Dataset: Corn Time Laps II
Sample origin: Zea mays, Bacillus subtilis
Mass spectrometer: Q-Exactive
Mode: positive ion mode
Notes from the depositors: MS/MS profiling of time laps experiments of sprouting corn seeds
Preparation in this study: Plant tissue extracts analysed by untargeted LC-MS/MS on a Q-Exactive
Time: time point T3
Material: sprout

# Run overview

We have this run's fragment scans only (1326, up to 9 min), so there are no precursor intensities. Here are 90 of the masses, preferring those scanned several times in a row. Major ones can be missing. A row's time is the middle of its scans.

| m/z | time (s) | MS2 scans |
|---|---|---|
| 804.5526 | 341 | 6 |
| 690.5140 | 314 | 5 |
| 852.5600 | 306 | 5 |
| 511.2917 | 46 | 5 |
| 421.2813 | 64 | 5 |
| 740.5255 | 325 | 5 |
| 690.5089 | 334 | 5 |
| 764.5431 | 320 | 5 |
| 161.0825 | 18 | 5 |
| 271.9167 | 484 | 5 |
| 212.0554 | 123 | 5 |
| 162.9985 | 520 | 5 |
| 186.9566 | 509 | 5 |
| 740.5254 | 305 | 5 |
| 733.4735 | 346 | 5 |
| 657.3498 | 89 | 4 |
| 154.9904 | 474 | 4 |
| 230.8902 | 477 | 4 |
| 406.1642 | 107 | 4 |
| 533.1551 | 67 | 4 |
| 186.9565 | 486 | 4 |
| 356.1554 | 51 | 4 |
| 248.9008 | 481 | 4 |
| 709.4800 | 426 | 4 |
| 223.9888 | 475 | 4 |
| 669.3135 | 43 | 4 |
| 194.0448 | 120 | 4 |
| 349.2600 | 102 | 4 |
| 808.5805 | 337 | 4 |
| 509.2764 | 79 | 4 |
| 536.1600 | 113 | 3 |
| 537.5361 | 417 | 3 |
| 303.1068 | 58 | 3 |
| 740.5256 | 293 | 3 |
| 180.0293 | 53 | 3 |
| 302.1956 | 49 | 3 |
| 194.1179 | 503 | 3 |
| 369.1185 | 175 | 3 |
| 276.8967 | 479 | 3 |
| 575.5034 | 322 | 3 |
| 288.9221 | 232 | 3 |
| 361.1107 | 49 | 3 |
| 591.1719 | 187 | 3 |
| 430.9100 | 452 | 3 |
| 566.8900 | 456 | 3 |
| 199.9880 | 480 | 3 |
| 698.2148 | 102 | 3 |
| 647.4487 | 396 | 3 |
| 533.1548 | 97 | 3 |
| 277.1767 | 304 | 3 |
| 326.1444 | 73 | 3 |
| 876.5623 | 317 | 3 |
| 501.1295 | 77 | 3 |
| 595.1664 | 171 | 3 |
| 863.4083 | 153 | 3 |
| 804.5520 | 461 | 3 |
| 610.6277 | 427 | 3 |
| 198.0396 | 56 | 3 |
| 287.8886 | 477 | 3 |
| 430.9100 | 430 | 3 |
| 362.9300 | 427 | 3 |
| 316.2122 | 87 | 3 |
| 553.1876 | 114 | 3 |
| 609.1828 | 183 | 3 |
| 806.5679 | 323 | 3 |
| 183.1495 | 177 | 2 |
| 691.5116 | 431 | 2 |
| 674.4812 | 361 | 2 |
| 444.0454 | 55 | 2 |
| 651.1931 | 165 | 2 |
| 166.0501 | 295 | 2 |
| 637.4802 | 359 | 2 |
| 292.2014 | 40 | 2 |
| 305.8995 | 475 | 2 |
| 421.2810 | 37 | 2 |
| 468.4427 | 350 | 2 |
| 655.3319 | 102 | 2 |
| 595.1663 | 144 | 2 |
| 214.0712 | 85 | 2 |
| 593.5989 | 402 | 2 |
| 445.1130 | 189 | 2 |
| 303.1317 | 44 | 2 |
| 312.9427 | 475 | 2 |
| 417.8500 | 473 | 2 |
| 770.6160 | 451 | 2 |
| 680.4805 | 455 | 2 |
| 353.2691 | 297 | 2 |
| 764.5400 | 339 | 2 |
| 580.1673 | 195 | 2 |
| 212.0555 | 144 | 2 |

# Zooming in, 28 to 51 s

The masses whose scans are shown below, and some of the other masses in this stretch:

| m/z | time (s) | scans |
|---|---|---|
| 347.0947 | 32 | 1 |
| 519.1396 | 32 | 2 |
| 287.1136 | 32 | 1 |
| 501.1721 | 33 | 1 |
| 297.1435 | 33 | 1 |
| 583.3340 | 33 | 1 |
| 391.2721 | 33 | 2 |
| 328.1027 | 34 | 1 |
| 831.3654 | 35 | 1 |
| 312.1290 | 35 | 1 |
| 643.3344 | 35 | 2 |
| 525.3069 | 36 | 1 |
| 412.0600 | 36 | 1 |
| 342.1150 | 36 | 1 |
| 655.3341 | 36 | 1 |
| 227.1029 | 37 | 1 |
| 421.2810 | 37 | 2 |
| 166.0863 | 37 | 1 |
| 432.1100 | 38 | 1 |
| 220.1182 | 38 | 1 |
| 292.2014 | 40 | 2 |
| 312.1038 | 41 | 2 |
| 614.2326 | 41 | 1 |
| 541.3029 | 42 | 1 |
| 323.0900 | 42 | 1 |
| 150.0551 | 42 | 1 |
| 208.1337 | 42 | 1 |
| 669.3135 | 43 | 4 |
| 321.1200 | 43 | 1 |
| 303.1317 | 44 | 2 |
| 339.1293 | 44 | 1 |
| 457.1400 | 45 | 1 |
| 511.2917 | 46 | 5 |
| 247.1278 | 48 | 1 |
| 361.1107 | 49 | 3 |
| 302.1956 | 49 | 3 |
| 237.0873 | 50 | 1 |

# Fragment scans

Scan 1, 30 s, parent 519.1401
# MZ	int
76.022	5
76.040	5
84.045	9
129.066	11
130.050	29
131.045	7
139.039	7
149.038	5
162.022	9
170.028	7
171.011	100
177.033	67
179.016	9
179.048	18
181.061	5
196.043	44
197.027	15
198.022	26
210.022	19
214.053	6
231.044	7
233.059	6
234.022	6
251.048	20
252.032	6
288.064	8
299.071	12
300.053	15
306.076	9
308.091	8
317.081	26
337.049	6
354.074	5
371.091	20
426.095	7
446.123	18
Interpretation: C19H27N4O11S+; most likely C19H26N4O11S as [M+H]+. No structure assigned.
Peak assignments: m/z 76.022 C2H6NS+ | m/z 76.040 C2H6NO2+ | m/z 84.045 C4H6NO+ | m/z 129.066 C5H9N2O2+ | m/z 130.050 C5H8NO3+ | m/z 131.045 C4H7N2O3+ | m/z 139.039 C7H7O3+ | m/z 162.022 C5H8NO3S+ | m/z 170.028 C7H8NO2S+ | m/z 171.011 C7H7O3S+ | m/z 179.016 C9H7O2S+ | m/z 181.061 C8H9N2O3+ | m/z 196.043 C9H10NO2S+ | m/z 197.027 C9H9O3S+ | m/z 198.022 C8H8NO3S+ | m/z 210.022 C9H8NO3S+ | m/z 214.053 C9H12NO3S+ | m/z 234.022 C11H8NO3S+ | m/z 288.064 C10H14N3O5S+ | m/z 299.071 C12H15N2O5S+ | m/z 317.081 C12H17N2O6S+ | m/z 337.049 C14H13N2O6S+ | m/z 354.074 C14H16N3O6S+ | m/z 371.091 C15H19N2O7S+ | m/z 446.123 C17H24N3O9S+ loss of C2H3NO2

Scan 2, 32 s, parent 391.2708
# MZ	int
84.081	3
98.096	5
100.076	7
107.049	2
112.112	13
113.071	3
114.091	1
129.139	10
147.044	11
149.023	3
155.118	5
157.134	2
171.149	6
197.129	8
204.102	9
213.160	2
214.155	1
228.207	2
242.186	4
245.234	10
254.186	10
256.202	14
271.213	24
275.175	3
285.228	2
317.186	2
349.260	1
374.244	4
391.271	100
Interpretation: C21H35N4O3+; most likely C21H34N4O3 as [M+H]+. No structure assigned.
Peak assignments: m/z 84.081 C5H10N+ | m/z 98.096 C6H12N+ | m/z 100.076 C5H10NO+ | m/z 107.049 C7H7O+ | m/z 112.112 C7H14N+ | m/z 113.071 C5H9N2O+ | m/z 114.091 C6H12NO+ | m/z 129.139 C7H17N2+ | m/z 147.044 C9H7O2+ | m/z 149.023 C8H5O3+ | m/z 155.118 C8H15N2O+ | m/z 157.134 C8H17N2O+ | m/z 171.149 C9H19N2O+ | m/z 197.129 C10H17N2O2+ | m/z 204.102 C12H14NO2+ | m/z 213.160 C11H21N2O2+ | m/z 214.155 C10H20N3O2+ | m/z 228.207 C12H26N3O+ | m/z 242.186 C12H24N3O2+ | m/z 245.234 C12H29N4O+ | m/z 254.186 C13H24N3O2+ | m/z 256.202 C13H26N3O2+ | m/z 271.213 C13H27N4O2+ | m/z 275.175 C16H23N2O2+ | m/z 285.228 C14H29N4O2+ | m/z 317.186 C18H25N2O3+ loss of C3H10N2 | m/z 349.260 C19H33N4O2+ loss of C2H2O | m/z 374.244 C21H32N3O3+ loss of NH3 | m/z 391.271 C21H35N4O3+ precursor

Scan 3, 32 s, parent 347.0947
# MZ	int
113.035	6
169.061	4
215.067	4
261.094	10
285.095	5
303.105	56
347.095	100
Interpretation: C12H20NaO10+; most likely C12H20O10 as [M+Na]+. No structure assigned.
Peak assignments: m/z 261.094 C9H18NaO7+ loss of C3H2O3 | m/z 285.095 C11H18NaO7+ loss of CH2O3 | m/z 303.105 C11H20NaO8+ loss of CO2 | m/z 347.095 C12H20NaO10+ precursor

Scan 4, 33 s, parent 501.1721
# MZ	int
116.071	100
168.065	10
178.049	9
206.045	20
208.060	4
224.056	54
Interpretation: Tentative formulas, best first: C21H29N2O12+ 0.77. If right, neutral C21H28N2O12, [M+H]+. Assuming C21H29N2O12+: assigned product ions: 224.056 C10H10NO5+, 208.060 C10H10NO4+, 206.045 C10H8NO4+, 178.049 C9H8NO3+, 168.065 C8H10NO3+, 116.071 C5H10NO2+.

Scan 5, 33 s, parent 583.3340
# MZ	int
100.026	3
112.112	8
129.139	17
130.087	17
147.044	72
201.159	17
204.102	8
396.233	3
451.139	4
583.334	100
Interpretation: Fragments with one fitting formula: 130.087 C6H12NO2+, 129.139 C7H17N2+, 112.112 C7H14N+. Tentative formulas, best first: C28H47N4O9+ 0.13.

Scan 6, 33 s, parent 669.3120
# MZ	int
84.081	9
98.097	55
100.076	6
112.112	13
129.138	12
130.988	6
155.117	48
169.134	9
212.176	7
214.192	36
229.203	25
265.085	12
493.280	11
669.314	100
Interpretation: C34H45N4O10+; most likely C34H44N4O10 as [M+H]+. No structure assigned.
Peak assignments: m/z 84.081 C5H10N+ | m/z 98.097 C6H12N+ | m/z 100.076 C5H10NO+ | m/z 112.112 C7H14N+ | m/z 129.138 C7H17N2+ | m/z 155.117 C8H15N2O+ | m/z 169.134 C9H17N2O+ | m/z 212.176 C11H22N3O+ | m/z 214.192 C11H24N3O+ | m/z 229.203 C11H25N4O+ | m/z 265.085 C15H11N3O2+• | m/z 669.314 C34H45N4O10+ precursor

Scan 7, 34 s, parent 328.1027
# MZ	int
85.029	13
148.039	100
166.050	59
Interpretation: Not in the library, but it fragments like 3-[4-[(2S,3R,4S,5S,6R)-3,4,5-trihydroxy-6-(hydroxymethyl)oxan-2-yl]oxyphenyl]prop-2-enoic acid (O=C(O)C=Cc1ccc(OC2OC(CO)C(O)C(O)C2O)cc1) offset by +0.9952 = +N -CH. That gives C14H17NO8 ([M+H]+).
Peak assignments: m/z 85.029 C4H5O2+ | m/z 148.039 C8H6NO2+ | m/z 166.050 C8H8NO3+

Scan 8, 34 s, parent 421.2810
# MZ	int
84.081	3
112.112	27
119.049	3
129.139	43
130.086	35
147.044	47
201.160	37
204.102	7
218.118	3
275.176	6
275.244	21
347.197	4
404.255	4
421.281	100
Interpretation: C22H37N4O4+; most likely C22H36N4O4 as [M+H]+. No structure assigned.
Peak assignments: m/z 84.081 C5H10N+ | m/z 112.112 C7H14N+ | m/z 119.049 C8H7O+ | m/z 129.139 C7H17N2+ | m/z 130.086 C6H12NO2+ | m/z 147.044 C9H7O2+ | m/z 201.160 C10H21N2O2+ | m/z 204.102 C12H14NO2+ | m/z 218.118 C13H16NO2+ | m/z 275.176 C16H23N2O2+ | m/z 275.244 C13H31N4O2+ | m/z 347.197 C19H27N2O4+ loss of C3H10N2 | m/z 404.255 C22H34N3O4+ loss of NH3 | m/z 421.281 C22H37N4O4+ precursor

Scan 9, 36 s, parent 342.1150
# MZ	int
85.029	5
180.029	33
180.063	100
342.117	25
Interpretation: C13H21NNaO8+; most likely C13H21NO8 as [M+Na]+. No structure assigned.
Peak assignments: m/z 85.029 C4H5O2+ | m/z 180.029 C8H6NO4+ | m/z 180.063 C7H11NNaO3+ | m/z 342.117 C13H21NNaO8+ precursor

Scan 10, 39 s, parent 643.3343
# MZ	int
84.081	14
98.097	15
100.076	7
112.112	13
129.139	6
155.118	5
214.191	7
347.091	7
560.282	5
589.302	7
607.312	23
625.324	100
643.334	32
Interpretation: Best ion formula, uncertain: C33H47N4O9+.
Peak assignments: m/z 84.081 C5H10N+ | m/z 98.097 C6H12N+ | m/z 100.076 C5H10NO+ | m/z 112.112 C7H14N+ | m/z 129.139 C7H17N2+ | m/z 155.118 C8H15N2O+ | m/z 214.191 C11H24N3O+ | m/z 347.091 C21H15O5+ | m/z 589.302 C33H41N4O6+ loss of 3 H2O | m/z 607.312 C33H43N4O7+ loss of 2 H2O | m/z 625.324 C33H45N4O8+ loss of H2O | m/z 643.334 C33H47N4O9+ precursor

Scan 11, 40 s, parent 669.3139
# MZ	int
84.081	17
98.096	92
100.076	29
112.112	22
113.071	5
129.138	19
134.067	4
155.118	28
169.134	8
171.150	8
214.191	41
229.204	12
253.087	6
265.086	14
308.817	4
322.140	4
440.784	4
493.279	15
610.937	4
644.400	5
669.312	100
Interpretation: C34H45N4O10+; most likely C34H44N4O10 as [M+H]+. No structure assigned.
Peak assignments: m/z 84.081 C5H10N+ | m/z 98.096 C6H12N+ | m/z 100.076 C5H10NO+ | m/z 112.112 C7H14N+ | m/z 113.071 C5H9N2O+ | m/z 129.138 C7H17N2+ | m/z 155.118 C8H15N2O+ | m/z 169.134 C9H17N2O+ | m/z 171.150 C9H19N2O+ | m/z 214.191 C11H24N3O+ | m/z 265.086 C17H13O3+ | m/z 322.140 C15H20N3O5+ | m/z 669.312 C34H45N4O10+ precursor

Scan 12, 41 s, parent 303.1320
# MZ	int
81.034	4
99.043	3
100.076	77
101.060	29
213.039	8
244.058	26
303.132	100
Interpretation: Best ion formula, uncertain: C14H20N2NaO4+. A better scan would help confirm this.
Peak assignments: m/z 81.034 C5H5O+ | m/z 99.043 C5H7O2+ | m/z 100.076 C5H10NO+ | m/z 101.060 C5H9O2+ | m/z 244.058 C11H11NNaO4+ loss of C3H9N | m/z 303.132 C14H20N2NaO4+ precursor

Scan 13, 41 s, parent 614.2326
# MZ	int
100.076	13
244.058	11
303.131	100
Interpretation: Fragments with one fitting formula: 100.076 C5H10NO+. Tentative formulas, best first: C28H37N3NaO11+ 0.19.

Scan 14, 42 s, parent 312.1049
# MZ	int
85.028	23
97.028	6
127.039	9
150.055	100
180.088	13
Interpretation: Fragments with one fitting formula: 127.039 C6H7O3+, 97.028 C5H5O2+, 85.028 C4H5O2+. Tentative formulas, best first: C12H19NNaO7+ 0.26.

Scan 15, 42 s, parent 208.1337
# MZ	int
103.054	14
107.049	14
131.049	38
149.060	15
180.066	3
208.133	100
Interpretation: Ion formula C12H18NO2+; adduct and structure open.
Peak assignments: m/z 103.054 C8H7+ | m/z 107.049 C7H7O+ | m/z 131.049 C9H7O+ | m/z 149.060 C9H9O2+ loss of C3H9N | m/z 208.133 C12H18NO2+ precursor

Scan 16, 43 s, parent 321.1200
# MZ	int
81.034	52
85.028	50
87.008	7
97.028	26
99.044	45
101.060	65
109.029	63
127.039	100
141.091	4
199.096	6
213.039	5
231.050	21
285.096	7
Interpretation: C13H21O9+; most likely C13H20O9 as [M+H]+. No structure assigned.
Peak assignments: m/z 81.034 C5H5O+ | m/z 85.028 C4H5O2+ | m/z 87.008 C3H3O3+ | m/z 97.028 C5H5O2+ | m/z 99.044 C5H7O2+ | m/z 101.060 C5H9O2+ | m/z 109.029 C6H5O2+ | m/z 127.039 C6H7O3+ | m/z 141.091 C8H13O2+ | m/z 199.096 C10H15O4+ | m/z 231.050 C9H11O7+ loss of C4H10O2

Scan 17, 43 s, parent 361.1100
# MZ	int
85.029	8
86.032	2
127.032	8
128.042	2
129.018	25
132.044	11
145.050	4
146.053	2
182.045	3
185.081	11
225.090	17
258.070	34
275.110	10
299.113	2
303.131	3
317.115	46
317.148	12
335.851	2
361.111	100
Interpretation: Best ion formula, uncertain: C13H22NaO10+. A better scan would help confirm this.

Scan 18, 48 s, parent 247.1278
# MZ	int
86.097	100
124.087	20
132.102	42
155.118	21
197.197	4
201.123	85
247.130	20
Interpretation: C10H19N2O5+; most likely C10H18N2O5 as [M+H]+. No structure assigned.
Peak assignments: m/z 86.097 C5H12N+ | m/z 132.102 C6H14NO2+ | m/z 155.118 C8H15N2O+ loss of C2H4O4 | m/z 201.123 C9H17N2O3+ loss of CH2O2 | m/z 247.130 C10H19N2O5+ precursor
Ranked candidates for C10H18N2O5 [M+H]+: beta-Aspartylleucine, CC(C)CC(NC(=O)CC(N)C(=O)O)C(=O)O: 0.43 | Asp-Ile, CCC(C)C(NC(=O)C(N)CC(=O)O)C(=O)O: 0.03 | none of these: 0.54

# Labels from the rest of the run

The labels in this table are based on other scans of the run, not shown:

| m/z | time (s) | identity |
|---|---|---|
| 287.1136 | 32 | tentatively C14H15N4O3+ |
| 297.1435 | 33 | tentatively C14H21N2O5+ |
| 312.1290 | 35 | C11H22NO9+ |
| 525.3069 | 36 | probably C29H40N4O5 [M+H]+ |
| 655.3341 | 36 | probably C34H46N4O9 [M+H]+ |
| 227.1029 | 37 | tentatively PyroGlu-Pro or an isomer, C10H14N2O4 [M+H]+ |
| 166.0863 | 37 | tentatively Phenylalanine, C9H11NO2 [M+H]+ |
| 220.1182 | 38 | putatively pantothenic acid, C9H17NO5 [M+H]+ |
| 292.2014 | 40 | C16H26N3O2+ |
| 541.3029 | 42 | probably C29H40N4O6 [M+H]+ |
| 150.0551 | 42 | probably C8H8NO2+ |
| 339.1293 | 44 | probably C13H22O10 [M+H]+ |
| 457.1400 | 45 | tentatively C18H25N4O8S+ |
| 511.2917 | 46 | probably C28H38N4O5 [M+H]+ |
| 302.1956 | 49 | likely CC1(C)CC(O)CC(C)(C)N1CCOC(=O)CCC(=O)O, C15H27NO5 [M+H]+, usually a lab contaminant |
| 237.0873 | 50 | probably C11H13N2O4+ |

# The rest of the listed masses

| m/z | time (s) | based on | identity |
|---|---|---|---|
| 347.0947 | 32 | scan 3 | probably C12H20O10 [M+Na]+ |
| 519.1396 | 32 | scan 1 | probably C19H26N4O11S [M+H]+ |
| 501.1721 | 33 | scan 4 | no label |
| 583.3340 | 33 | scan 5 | no label |
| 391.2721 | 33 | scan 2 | probably C21H34N4O3 [M+H]+ |
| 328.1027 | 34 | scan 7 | probably C14H17NO8 [M+H]+ |
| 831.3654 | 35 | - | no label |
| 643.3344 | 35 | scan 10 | tentatively C33H47N4O9+ |
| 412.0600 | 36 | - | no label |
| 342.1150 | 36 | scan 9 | probably C13H21NO8 [M+Na]+ |
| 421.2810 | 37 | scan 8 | probably C22H36N4O4 [M+H]+ |
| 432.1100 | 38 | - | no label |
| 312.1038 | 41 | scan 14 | no label |
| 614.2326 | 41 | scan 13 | no label |
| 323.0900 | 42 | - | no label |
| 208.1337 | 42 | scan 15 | C12H18NO2+ |
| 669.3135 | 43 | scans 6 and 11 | probably C34H44N4O10 [M+H]+ |
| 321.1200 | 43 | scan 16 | probably C13H20O9 [M+H]+ |
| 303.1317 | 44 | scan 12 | tentatively C14H20N2NaO4+ |
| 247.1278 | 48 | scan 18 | probably C10H18N2O5 [M+H]+ |
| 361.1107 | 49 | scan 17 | tentatively C13H22NaO10+ |